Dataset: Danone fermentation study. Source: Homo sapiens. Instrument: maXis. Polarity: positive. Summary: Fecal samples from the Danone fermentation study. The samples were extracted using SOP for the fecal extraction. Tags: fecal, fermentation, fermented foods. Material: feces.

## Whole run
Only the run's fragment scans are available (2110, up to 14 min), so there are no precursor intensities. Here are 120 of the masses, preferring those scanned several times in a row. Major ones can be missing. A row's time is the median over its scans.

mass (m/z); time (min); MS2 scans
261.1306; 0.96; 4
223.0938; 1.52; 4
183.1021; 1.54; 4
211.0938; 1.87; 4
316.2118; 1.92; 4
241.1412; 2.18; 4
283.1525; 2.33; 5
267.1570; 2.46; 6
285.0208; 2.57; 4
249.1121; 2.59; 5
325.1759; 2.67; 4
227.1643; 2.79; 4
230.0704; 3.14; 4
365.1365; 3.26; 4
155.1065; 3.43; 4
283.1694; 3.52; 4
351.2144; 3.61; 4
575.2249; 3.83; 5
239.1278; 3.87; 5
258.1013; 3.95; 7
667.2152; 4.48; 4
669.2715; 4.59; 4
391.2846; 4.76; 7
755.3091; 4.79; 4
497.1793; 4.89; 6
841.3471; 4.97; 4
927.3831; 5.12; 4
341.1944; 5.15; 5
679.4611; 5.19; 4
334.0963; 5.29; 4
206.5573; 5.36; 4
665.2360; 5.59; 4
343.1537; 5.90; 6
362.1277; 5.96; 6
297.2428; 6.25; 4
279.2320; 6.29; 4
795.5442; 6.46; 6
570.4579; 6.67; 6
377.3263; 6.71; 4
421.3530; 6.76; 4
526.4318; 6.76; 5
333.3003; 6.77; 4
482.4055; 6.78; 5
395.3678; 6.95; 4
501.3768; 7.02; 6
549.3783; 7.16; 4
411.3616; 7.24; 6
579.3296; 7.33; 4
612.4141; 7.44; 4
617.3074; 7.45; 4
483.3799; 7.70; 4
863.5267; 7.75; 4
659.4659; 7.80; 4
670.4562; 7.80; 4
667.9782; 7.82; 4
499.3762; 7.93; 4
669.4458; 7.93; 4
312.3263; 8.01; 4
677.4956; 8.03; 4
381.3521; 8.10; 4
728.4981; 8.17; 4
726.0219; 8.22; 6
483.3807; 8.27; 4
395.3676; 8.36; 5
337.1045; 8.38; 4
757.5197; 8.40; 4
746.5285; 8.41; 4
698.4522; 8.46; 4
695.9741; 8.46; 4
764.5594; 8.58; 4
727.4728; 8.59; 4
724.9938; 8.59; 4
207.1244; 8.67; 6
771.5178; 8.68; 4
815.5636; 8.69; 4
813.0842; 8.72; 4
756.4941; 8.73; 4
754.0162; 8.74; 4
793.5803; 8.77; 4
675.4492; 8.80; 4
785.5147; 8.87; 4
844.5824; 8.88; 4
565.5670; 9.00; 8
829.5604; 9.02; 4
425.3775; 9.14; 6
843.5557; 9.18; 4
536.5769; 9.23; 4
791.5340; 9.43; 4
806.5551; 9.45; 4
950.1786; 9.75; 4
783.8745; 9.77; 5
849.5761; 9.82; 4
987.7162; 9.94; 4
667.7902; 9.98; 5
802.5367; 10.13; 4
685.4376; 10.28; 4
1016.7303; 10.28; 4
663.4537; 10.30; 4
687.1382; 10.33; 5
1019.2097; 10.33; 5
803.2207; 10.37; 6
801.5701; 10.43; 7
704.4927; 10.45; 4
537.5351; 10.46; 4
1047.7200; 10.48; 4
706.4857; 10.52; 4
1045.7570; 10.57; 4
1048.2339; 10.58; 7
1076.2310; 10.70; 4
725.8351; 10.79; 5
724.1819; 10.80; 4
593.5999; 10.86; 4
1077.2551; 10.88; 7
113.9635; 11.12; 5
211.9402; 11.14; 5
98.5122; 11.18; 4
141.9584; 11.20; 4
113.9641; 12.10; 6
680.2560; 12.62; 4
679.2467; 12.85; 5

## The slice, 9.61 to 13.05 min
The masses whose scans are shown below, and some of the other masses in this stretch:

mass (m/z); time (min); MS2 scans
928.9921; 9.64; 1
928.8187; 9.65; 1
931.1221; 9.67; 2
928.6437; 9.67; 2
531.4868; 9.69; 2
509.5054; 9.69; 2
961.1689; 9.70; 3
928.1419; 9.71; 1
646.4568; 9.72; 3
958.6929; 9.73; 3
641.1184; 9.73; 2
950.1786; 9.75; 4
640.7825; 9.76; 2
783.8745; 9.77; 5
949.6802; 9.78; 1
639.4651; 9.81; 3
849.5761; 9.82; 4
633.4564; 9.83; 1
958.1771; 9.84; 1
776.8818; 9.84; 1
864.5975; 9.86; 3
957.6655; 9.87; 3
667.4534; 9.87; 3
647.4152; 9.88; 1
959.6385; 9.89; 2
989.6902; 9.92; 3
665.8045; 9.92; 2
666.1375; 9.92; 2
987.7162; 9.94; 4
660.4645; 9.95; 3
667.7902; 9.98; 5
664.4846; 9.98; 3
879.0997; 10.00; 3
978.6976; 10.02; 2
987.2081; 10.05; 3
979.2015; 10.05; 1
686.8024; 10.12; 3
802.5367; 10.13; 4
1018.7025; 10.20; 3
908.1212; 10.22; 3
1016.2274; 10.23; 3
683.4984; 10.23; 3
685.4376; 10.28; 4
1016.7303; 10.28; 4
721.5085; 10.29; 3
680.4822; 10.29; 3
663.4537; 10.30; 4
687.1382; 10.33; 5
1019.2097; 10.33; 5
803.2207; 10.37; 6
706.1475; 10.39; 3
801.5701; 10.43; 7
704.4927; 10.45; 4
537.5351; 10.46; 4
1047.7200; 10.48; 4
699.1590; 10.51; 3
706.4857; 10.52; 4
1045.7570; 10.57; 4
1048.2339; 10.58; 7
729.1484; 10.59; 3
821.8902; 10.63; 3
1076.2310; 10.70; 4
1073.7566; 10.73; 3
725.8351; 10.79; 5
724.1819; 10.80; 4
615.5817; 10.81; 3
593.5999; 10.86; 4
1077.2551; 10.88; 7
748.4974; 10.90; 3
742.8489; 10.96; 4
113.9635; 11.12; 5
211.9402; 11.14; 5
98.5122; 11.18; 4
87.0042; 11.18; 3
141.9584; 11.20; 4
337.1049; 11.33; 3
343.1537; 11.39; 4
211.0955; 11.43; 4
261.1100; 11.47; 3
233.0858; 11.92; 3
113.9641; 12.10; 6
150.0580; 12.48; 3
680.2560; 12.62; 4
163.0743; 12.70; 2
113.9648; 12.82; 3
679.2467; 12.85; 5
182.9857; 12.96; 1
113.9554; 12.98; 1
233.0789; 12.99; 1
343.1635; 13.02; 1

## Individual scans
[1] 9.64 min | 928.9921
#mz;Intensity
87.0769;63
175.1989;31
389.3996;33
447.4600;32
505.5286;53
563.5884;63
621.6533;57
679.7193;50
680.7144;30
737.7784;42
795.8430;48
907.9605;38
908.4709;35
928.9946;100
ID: No confident match or formula.

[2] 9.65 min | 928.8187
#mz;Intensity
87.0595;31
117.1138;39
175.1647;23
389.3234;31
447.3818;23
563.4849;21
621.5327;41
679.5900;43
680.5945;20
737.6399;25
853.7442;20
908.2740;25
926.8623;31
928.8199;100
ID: Fragments with one fitting formula: 117.1138 C4H13N4+.

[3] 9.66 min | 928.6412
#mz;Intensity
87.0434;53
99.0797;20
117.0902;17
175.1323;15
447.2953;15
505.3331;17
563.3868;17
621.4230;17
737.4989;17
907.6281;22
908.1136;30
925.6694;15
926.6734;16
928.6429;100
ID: Fragments with one fitting formula: 87.0434 C4H7O2+.

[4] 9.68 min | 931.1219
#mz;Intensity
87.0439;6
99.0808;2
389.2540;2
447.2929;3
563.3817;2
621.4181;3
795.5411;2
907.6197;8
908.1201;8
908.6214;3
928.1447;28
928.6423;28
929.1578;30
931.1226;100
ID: Fragments with one fitting formula: 99.0808 C6H11O+, 87.0439 C4H7O2+.

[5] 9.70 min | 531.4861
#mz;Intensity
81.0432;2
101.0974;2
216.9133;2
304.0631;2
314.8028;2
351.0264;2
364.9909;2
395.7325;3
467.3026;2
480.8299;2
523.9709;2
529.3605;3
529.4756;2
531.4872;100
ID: Ion formula C32H64N2NaO2+; adduct and structure open. Another ion of the same compound would help confirm this.

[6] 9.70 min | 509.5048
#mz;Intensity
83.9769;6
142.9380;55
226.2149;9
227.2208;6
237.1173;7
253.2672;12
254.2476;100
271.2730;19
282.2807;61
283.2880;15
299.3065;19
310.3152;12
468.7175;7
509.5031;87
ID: [M+H]+ of C32H64N2O2; a weak lead is N-[2-(tetradecanoylamino)ethyl]hexadecanamide, CCCCCCCCCCCCCCCC(=O)NCCNC(=O)CCCCCCCCCCCCC or something close to it. A better scan would help confirm this.
Assigned peaks:
  254.2476 C16H32NO+
  271.2730 C16H35N2O+
  299.3065 C18H39N2O+
  509.5031 C32H65N2O2+ precursor

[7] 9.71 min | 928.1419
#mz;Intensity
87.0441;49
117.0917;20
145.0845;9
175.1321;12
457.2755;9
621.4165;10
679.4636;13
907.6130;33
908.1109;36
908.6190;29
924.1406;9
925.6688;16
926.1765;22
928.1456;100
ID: Fragments with one fitting formula: 117.0917 C6H13O2+, 87.0441 C4H7O2+.

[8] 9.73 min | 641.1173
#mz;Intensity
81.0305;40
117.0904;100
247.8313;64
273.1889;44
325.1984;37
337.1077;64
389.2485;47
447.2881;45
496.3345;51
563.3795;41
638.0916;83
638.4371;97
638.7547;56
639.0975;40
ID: Ion formula probably C30H25O16+. A better scan would help confirm this. Some main peaks are unassigned, so the spectrum may be mixed.

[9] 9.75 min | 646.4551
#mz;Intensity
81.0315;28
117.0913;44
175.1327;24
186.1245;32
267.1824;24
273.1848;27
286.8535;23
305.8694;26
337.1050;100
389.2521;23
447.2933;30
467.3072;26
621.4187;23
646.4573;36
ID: Fragments with one fitting formula: 117.0913 C6H13O2+.

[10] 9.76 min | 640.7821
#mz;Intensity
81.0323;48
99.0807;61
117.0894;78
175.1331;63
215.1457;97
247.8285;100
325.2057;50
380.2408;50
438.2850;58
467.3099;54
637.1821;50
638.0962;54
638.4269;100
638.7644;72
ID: Fragments with one fitting formula: 99.0807 C6H11O+.

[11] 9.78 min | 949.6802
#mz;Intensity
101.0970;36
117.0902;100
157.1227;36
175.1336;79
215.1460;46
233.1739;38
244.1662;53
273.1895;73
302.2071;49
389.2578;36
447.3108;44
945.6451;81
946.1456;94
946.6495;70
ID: Fragments with one fitting formula: 157.1227 C9H17O2+.

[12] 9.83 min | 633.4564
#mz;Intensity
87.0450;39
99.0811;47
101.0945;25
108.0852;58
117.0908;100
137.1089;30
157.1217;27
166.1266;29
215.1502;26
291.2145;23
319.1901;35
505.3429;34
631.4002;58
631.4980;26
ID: Ion formula probably C34H65O10+. Some main peaks are unassigned, so the spectrum may be mixed.

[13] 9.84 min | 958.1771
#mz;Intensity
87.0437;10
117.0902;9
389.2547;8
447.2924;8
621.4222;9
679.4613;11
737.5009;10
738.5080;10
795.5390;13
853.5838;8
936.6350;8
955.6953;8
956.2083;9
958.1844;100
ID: Fragments with one fitting formula: 87.0437 C4H7O2+.

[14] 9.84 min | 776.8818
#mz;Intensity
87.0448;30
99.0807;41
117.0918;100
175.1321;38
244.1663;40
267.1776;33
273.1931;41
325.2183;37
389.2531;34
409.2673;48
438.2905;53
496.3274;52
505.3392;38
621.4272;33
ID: Fragments with one fitting formula: 99.0807 C6H11O+, 87.0448 C4H7O2+.

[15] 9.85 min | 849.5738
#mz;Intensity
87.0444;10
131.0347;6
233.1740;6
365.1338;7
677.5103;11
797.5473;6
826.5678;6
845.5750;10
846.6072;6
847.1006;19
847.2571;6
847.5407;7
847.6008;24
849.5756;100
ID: Fragments with one fitting formula: 87.0444 C4H7O2+.

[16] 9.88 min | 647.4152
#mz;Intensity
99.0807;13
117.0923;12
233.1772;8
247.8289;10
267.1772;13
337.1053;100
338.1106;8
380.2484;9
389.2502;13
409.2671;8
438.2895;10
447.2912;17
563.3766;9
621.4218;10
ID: Fragments with one fitting formula: 99.0807 C6H11O+.

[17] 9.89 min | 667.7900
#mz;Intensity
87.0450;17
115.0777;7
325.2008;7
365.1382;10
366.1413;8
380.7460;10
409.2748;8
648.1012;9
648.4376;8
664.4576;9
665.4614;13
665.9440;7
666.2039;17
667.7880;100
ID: Likely inorganic or metal-containing ion. A better scan would help confirm this.

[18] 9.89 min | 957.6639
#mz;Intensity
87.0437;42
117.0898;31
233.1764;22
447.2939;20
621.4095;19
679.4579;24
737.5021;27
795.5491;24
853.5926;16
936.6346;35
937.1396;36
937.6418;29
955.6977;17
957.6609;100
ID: Fragments with one fitting formula: 87.0437 C4H7O2+.

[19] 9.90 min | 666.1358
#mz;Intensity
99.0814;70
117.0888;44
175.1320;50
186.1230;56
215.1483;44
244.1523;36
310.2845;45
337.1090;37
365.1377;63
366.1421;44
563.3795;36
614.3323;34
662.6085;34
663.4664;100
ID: Ion formula probably C21H30N7O14P2+. A better scan would help confirm this.

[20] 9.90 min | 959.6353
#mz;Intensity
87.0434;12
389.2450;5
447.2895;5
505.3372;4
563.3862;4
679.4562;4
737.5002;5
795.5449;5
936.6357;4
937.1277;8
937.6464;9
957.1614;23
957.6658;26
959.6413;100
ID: Fragments with one fitting formula: 87.0434 C4H7O2+.

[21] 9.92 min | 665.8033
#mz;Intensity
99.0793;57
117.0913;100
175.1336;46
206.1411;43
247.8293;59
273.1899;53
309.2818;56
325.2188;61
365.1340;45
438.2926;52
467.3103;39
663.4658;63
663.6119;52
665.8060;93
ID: Likely inorganic or metal-containing ion. A better scan would help confirm this.

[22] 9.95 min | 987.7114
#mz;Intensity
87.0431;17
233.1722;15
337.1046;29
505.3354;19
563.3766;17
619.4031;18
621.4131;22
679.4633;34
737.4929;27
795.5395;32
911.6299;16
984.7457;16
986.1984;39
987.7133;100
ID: Fragments with one fitting formula: 87.0431 C4H7O2+.

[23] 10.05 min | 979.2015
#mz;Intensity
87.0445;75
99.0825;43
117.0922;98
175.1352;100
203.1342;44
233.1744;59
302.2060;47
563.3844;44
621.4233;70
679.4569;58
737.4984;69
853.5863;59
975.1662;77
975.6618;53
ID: Fragments with one fitting formula: 87.0445 C4H7O2+.

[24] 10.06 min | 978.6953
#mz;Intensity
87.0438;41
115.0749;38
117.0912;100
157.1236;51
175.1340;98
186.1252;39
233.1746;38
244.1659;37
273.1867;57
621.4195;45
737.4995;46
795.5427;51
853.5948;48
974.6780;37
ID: Fragments with one fitting formula: 117.0912 C6H13O2+, 87.0438 C4H7O2+.

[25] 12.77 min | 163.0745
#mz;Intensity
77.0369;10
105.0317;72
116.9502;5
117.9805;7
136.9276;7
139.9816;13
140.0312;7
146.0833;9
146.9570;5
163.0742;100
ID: Ion formula C10H11O2+; adduct and structure open. A better scan would help confirm this.

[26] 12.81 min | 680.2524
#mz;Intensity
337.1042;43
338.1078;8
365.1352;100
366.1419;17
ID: Tentative formulas, best first: C30H43NNaO15+ 0.12.

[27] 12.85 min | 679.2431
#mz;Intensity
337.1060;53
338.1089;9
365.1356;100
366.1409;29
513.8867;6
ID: Ion formula probably C35H35N8O5S+. A better scan would help confirm this.
Structure candidates for C35H34N8O5S [M+H]+, most likely first:
  [C-]#[N+]C(=Cc1cc2c(s1)-c1ccc(N(C)CCOC(=O)NCc3ccc(COc4nc(N)nc5nc[nH]c45)cc3)cc1C2(C)C)C(=O)OC 0.13
  COC(=O)C(C#N)=Cc1cc2c(s1)-c1ccc(N(C)CCOC(=O)NCc3ccc(COc4nc(N)nc5nc[nH]c45)cc3)cc1C2(C)C 0.05
  other 0.82

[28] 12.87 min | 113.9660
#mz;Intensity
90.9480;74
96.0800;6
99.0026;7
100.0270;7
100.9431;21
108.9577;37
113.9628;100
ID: Likely iron adduct ion: FeC2H4NO+.

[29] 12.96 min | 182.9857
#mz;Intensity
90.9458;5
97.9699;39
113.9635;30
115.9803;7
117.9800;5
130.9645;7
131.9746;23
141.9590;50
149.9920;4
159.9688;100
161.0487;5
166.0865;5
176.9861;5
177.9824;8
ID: Likely inorganic or metal-containing ion.

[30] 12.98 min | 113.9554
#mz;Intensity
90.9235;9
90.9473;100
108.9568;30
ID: Likely inorganic or metal-containing ion.

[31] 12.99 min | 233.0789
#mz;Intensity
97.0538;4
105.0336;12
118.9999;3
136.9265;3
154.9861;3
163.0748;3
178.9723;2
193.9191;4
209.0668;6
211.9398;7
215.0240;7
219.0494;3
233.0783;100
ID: Ion formula probably C11H14NaO4+. A better scan would help confirm this.

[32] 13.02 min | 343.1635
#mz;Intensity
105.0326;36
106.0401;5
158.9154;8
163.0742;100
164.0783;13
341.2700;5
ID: Ion formula probably C19H23N2O4+. A better scan would help confirm this.
Assigned peaks:
  105.0326 C7H5O+
  163.0742 C10H11O2+ (loss of C9H12N2O2)

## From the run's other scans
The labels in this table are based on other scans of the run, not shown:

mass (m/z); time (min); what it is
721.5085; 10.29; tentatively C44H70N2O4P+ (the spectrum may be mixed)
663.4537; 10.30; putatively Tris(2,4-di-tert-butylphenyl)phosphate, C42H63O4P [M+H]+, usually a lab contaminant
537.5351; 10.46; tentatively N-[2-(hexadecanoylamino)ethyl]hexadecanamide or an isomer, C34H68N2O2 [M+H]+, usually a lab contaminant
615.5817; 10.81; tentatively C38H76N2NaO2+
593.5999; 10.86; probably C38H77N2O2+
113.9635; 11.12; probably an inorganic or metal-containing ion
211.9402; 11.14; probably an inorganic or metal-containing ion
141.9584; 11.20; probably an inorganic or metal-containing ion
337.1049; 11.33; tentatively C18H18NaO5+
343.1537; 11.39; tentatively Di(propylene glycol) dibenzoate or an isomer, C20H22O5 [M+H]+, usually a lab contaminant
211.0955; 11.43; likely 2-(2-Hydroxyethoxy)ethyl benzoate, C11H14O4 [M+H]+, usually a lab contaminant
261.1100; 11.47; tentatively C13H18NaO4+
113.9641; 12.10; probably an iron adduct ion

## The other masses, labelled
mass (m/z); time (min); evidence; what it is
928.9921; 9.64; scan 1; not assigned
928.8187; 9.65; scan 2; not assigned
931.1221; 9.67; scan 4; not assigned
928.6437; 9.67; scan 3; not assigned
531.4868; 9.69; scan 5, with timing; probably [M+Na]+ of the molecule that gives 509.5054 (C32H64N2O2), usually a lab contaminant
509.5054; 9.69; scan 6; tentatively N-[2-(tetradecanoylamino)ethyl]hexadecanamide or an isomer, C32H64N2O2 [M+H]+, usually a lab contaminant
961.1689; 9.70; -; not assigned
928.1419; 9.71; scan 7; not assigned
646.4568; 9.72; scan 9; not assigned
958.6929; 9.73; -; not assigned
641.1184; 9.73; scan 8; tentatively C30H25O16+ (the spectrum may be mixed)
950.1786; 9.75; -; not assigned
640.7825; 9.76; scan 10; not assigned
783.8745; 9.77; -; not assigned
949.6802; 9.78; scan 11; not assigned
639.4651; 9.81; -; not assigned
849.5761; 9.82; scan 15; not assigned
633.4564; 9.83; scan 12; tentatively C34H65O10+ (the spectrum may be mixed)
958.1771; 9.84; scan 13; not assigned
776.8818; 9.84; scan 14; not assigned
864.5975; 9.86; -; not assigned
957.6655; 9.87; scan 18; not assigned
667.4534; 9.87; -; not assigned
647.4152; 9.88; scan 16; not assigned
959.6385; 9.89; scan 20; not assigned
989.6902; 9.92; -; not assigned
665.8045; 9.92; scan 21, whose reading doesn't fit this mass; not assigned
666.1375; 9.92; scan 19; tentatively C21H30N7O14P2+
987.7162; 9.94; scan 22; not assigned
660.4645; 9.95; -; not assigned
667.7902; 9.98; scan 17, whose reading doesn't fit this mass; not assigned
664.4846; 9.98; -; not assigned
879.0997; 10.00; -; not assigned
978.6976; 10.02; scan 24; not assigned
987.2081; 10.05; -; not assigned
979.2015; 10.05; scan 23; not assigned
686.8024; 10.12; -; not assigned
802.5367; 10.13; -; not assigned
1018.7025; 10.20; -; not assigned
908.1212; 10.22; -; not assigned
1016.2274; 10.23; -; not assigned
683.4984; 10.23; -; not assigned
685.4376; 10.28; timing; probably [M+Na]+ of the molecule that gives 663.4537 (putatively Tris(2,4-di-tert-butylphenyl)phosphate), usually a lab contaminant
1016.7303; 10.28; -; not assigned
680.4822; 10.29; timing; probably [M+NH4]+ of the molecule that gives 663.4537 (putatively Tris(2,4-di-tert-butylphenyl)phosphate), usually a lab contaminant
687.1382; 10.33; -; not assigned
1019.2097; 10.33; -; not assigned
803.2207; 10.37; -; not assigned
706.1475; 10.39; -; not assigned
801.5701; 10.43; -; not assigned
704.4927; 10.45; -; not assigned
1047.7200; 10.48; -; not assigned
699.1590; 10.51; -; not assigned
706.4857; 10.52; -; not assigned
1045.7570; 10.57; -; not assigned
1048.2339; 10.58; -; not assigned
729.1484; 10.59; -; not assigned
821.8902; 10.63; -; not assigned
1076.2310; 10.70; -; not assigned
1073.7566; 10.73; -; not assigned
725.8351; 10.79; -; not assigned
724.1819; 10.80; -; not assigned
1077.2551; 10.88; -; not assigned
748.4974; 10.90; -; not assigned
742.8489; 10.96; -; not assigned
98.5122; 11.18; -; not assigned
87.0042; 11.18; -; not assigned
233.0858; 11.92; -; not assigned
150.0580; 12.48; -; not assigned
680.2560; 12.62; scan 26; not assigned
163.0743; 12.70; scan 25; probably C10H11O2+
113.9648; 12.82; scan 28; probably an iron adduct ion
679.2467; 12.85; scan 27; tentatively C35H35N8O5S+
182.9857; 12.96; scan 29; probably an inorganic or metal-containing ion
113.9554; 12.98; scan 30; probably an inorganic or metal-containing ion
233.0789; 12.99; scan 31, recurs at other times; tentatively C11H14NaO4+ (perhaps background, or a peak's tail)
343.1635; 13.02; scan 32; tentatively C19H23N2O4+

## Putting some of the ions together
- At 9.69 min, 2 masses probably come from one molecule, tentatively N-[2-(tetradecanoylamino)ethyl]hexadecanamide or an isomer (C32H64N2O2), usually a lab contaminant: 509.5054 [M+H]+ and 531.4868 [M+Na]+.
- At 10.30 min, 3 masses probably come from one molecule, putatively Tris(2,4-di-tert-butylphenyl)phosphate (C42H63O4P), usually a lab contaminant: 663.4537 [M+H]+, 685.4376 [M+Na]+ and 680.4822 [M+NH4]+.